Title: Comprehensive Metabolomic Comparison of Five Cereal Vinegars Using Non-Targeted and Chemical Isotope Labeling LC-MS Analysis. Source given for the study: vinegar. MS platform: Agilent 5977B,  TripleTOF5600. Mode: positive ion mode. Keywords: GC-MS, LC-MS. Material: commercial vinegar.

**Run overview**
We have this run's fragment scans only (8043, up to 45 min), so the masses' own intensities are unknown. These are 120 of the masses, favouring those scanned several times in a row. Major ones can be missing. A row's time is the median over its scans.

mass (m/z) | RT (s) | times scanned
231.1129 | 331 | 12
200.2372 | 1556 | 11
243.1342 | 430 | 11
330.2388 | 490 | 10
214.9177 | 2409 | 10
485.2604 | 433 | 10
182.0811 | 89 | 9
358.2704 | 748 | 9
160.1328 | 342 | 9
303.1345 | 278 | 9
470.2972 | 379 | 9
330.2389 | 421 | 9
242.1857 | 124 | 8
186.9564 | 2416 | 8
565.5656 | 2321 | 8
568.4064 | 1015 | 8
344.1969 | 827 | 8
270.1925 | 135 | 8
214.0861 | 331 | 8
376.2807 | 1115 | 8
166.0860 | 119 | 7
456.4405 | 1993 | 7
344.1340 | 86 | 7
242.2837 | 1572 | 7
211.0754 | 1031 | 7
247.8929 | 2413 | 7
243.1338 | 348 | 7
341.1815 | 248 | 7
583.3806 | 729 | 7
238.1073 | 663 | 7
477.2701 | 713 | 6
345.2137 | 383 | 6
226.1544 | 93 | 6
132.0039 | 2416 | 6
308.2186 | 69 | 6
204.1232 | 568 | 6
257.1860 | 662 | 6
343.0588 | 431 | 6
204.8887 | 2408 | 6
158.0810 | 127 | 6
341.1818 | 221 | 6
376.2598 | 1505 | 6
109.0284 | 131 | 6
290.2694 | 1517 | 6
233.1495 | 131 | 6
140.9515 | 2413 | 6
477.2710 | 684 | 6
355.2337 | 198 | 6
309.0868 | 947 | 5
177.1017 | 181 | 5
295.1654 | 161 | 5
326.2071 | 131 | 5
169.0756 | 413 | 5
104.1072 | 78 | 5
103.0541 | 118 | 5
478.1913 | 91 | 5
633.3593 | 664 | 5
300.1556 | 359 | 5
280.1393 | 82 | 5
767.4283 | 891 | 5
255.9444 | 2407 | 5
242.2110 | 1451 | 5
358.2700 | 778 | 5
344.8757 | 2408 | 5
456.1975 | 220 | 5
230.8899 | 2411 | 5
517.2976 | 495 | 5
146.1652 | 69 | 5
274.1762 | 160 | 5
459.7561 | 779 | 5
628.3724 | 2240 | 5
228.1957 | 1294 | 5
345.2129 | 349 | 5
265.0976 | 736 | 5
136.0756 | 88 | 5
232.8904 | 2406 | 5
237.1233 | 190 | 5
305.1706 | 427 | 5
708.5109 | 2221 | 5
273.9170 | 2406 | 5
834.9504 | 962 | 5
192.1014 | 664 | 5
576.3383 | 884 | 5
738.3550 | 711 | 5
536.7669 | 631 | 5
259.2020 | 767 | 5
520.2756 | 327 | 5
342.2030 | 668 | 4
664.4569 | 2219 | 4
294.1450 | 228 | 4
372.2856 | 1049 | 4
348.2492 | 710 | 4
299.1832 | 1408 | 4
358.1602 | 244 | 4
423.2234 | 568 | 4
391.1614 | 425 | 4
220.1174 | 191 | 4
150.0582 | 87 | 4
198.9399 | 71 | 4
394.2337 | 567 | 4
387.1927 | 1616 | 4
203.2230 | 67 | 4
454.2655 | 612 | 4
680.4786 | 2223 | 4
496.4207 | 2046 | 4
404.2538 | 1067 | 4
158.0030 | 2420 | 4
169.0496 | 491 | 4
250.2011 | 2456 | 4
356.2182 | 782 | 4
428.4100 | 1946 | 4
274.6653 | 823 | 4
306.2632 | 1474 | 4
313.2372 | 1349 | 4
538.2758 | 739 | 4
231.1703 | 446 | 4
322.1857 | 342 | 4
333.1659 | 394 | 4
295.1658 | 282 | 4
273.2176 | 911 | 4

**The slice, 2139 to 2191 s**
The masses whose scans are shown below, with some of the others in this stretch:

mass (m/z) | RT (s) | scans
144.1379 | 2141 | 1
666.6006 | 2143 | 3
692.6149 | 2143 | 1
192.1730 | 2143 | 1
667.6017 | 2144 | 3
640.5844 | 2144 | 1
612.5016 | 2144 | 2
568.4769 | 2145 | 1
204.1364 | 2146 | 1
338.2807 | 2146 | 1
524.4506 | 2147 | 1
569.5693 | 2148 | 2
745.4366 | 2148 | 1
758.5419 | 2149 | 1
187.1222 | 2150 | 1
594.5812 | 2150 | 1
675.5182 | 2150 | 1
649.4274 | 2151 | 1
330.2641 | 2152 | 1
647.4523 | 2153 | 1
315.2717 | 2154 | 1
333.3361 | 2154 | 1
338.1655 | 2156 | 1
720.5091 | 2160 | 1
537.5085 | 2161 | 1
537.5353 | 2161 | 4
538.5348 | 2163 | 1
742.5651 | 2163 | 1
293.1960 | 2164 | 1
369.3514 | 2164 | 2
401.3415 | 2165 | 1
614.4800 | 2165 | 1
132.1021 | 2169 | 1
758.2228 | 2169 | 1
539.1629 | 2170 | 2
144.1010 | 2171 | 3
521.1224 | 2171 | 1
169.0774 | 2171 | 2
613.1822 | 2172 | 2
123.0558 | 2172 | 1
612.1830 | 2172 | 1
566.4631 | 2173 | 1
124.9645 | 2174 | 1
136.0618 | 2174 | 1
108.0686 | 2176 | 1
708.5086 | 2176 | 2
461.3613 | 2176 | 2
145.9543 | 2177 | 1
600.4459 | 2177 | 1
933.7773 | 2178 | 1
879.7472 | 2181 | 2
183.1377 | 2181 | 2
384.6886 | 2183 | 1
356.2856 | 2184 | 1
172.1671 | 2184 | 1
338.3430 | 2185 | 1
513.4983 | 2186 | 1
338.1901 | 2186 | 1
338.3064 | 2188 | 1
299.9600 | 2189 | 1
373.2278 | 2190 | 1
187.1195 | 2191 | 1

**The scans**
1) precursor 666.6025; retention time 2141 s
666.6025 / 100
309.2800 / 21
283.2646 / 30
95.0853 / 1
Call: The ion is C41H80NO5+.
Peak assignments: 283.2646: C18H35O2+; 309.2800: C20H37O2+; 666.6025: precursor

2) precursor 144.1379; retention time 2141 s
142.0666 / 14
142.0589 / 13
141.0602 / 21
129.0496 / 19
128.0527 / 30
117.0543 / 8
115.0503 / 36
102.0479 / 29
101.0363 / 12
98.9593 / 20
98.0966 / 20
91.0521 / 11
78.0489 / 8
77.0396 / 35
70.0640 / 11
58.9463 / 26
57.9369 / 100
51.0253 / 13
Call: Tentative composition C8H18NO+. Some main peaks are unassigned, so the spectrum may be mixed.

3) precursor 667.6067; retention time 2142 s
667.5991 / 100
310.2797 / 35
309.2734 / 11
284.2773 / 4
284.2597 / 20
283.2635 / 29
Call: The ion is C41H80NO5+. The selected precursor is its M+1 isotope peak.

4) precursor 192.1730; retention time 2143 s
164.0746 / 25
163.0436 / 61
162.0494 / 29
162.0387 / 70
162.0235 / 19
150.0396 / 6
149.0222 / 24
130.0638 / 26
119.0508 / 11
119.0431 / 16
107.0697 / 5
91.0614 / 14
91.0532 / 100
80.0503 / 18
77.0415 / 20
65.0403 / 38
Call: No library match. Formula: undetermined.

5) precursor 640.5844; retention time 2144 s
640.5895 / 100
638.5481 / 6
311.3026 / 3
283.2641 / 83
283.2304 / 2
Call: Tentative composition C39H78NO5+.
Peak assignments: 283.2641: C18H35O2+; 640.5895: precursor

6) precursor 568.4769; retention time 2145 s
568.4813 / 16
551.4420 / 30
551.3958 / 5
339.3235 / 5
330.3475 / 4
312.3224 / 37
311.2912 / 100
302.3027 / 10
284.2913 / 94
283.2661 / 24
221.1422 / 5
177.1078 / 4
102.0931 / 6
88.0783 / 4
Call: Tentative composition C30H66NO8+. This spectrum alone may not be enough to confirm it.

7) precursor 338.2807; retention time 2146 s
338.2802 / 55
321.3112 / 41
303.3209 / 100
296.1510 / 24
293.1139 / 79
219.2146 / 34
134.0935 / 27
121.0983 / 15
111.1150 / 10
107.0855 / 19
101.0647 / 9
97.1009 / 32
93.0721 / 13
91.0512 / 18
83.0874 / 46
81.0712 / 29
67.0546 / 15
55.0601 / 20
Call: Tentative composition C19H36N3O2+. Some main peaks are unassigned, so the spectrum may be mixed.

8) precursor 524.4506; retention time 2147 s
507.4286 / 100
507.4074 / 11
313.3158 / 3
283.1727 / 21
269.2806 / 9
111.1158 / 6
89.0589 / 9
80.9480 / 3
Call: Tentative composition C28H62NO7+.
Peak assignments: 507.4286: C28H59O7+ (loss of NH3)
Possible structures for C28H58O7 [M+NH4]+ (probability): CCCCCCCCCCCCCCCCOCCOCCOCCOCCOCCOCCO 0.46; not listed 0.54

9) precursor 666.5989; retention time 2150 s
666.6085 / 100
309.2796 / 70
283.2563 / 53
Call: Tentative composition C41H80NO5+. This scan alone may not settle the call.
Peak assignments: 309.2796: C20H37O2+; 666.6085: precursor

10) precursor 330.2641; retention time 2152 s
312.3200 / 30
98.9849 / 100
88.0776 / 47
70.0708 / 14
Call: Tentative composition C18H36NO4+.

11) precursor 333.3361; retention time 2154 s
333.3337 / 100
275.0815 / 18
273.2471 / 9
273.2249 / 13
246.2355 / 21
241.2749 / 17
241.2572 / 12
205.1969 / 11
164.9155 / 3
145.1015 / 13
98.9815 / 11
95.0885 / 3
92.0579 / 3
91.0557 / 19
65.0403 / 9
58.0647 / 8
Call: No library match. Formula: undetermined. By mass alone: 58.0647 C3H8N+.

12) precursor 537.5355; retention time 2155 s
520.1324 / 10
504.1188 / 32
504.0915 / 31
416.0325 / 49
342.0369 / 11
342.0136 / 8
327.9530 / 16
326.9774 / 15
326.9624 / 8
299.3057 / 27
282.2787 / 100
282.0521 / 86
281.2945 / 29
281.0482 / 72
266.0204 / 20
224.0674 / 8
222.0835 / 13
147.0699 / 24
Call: C34H69N2O2+; most likely C34H68N2O2 as [M+H]+. No structure assigned.

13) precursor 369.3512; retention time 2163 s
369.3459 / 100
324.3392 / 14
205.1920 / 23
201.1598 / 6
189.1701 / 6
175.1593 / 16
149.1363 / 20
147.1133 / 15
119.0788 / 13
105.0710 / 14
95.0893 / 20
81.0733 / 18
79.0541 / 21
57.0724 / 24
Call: The ion is C27H45+. This scan alone may not settle the call.

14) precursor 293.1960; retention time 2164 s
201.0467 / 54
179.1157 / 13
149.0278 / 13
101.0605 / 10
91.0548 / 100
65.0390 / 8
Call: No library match. Formula: undetermined. By mass alone: 101.0605 C5H9O2+, 91.0548 C7H7+, 65.0390 C5H5+. Possible markers: 91.0548 (benzyl or tropylium).

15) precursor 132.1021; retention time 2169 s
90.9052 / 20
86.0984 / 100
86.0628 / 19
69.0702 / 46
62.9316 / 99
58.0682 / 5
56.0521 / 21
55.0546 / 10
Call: Tentative composition C6H14NO2+. This spectrum alone may not be enough to confirm it. Some main peaks are unassigned, so the spectrum may be mixed.

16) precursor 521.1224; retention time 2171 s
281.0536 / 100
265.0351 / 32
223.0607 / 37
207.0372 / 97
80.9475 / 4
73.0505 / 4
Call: Likely siloxane background ion.

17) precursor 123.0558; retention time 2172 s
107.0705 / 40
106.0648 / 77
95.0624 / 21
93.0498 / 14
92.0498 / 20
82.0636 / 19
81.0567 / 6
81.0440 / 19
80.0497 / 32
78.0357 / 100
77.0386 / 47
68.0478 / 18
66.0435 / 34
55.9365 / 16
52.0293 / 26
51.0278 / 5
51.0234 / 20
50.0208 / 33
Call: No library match. Formula: undetermined. Mass differences fit HNCO to 80.0497, CH3NO to 78.0357. By mass alone: 92.0498 C6H6N+, 81.0440 C4H5N2+, 80.0497 C5H6N+, 77.0386 C6H5+, 51.0234 C4H3+.

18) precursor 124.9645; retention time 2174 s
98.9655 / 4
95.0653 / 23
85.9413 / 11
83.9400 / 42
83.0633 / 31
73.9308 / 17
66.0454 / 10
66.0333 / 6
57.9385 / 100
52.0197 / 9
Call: Likely inorganic or metal-containing ion.

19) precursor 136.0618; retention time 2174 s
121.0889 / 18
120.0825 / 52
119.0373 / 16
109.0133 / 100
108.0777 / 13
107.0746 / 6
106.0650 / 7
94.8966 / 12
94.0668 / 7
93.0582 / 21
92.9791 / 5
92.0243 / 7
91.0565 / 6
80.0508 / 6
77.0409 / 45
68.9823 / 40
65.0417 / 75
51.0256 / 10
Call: The ion is C5H6N5+. Some main peaks are unassigned, so the spectrum may be mixed.

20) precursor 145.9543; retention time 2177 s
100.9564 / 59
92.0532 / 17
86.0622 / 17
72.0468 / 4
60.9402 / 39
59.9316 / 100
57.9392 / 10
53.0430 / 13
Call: Likely inorganic or metal-containing ion.

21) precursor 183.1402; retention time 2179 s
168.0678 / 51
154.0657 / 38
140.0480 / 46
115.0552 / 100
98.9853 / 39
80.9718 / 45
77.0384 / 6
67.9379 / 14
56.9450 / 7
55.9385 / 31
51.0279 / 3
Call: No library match. Formula: undetermined.

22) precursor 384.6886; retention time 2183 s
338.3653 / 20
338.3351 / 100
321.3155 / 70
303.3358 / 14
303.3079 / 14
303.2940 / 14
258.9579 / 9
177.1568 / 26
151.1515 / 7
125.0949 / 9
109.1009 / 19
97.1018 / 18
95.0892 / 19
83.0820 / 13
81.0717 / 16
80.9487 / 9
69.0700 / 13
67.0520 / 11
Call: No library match. Formula: undetermined. By mass alone: 109.1009 C8H13+, 97.1018 C7H13+, 69.0700 C5H9+.

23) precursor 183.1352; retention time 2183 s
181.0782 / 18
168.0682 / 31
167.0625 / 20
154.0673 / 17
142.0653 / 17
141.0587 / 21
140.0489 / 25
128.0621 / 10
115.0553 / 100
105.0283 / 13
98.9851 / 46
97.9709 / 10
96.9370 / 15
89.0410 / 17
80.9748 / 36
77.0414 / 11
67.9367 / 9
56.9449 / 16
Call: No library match. Formula: undetermined.

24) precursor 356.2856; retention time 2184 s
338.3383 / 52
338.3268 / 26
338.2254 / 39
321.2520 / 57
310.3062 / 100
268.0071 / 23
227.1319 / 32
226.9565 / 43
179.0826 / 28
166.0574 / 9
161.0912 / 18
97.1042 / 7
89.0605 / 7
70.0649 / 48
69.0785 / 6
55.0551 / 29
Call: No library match. Formula: undetermined. By mass alone: 89.0605 C4H9O2+, 70.0649 C4H8N+, 55.0551 C4H7+. Possible markers: 70.0649 (proline immonium).

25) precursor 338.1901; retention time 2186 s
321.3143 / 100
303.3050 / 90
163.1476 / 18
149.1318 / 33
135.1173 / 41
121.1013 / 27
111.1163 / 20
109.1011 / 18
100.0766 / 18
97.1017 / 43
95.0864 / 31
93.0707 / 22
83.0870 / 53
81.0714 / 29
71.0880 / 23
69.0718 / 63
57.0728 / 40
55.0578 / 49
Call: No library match. Formula: undetermined. By mass alone: 163.1476 C12H19+, 135.1173 C10H15+, 121.1013 C9H13+, 111.1163 C8H15+, 109.1011 C8H13+, 100.0766 C5H10NO+, 97.1017 C7H13+, 95.0864 C7H11+, 93.0707 C7H9+.

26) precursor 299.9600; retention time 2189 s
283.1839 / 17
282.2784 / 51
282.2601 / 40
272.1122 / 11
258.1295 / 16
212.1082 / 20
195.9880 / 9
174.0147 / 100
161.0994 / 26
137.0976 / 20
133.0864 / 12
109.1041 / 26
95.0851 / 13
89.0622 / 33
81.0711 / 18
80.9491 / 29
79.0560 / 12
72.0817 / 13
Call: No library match. Formula: undetermined. By mass alone: 95.0851 C7H11+, 72.0817 C4H10N+.

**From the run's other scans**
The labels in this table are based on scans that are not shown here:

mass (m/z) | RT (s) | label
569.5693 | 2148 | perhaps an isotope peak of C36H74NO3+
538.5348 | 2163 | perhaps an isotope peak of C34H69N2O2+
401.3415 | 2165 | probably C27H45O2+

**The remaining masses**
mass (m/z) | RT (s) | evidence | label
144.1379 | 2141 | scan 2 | tentatively C8H18NO+ (the spectrum may be mixed)
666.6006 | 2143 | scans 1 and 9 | C41H80NO5+
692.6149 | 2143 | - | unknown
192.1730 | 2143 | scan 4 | unknown
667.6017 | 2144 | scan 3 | perhaps an isotope peak of C41H80NO5+
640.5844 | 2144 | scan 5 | tentatively C39H78NO5+
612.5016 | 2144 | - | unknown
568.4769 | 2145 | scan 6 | tentatively C30H66NO8+
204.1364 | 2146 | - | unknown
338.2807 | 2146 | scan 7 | tentatively C19H36N3O2+ (the spectrum may be mixed)
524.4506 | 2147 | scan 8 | tentatively C28H62NO7+
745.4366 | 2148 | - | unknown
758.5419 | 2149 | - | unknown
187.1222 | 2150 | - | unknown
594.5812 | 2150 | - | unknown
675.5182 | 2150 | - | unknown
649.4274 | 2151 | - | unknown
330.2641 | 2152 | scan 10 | tentatively C18H36NO4+
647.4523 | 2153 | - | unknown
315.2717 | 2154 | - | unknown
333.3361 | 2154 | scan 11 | unknown
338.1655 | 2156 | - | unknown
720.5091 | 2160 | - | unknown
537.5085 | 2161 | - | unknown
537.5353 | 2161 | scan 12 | probably C34H68N2O2 [M+H]+
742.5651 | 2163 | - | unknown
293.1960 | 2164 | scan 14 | unknown
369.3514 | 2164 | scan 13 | probably C27H45+
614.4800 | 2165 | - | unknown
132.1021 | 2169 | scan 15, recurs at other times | tentatively C6H14NO2+ (the spectrum may be mixed) (perhaps background, or a peak's tail)
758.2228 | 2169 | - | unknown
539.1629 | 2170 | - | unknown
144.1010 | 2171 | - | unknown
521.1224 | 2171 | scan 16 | probably a siloxane background ion
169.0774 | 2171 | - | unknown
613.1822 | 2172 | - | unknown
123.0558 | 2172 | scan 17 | unknown
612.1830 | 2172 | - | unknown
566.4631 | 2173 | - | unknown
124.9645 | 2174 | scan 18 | probably an inorganic or metal-containing ion
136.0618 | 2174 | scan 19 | probably C5H6N5+ (the spectrum may be mixed)
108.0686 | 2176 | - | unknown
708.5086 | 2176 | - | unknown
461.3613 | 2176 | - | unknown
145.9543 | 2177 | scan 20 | probably an inorganic or metal-containing ion
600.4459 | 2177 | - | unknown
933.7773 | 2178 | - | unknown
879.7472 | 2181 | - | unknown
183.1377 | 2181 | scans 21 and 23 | unknown
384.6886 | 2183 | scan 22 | unknown
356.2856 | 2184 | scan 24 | unknown
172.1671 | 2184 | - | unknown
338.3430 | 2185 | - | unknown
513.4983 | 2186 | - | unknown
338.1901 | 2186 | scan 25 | unknown
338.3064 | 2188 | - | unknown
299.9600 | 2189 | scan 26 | unknown
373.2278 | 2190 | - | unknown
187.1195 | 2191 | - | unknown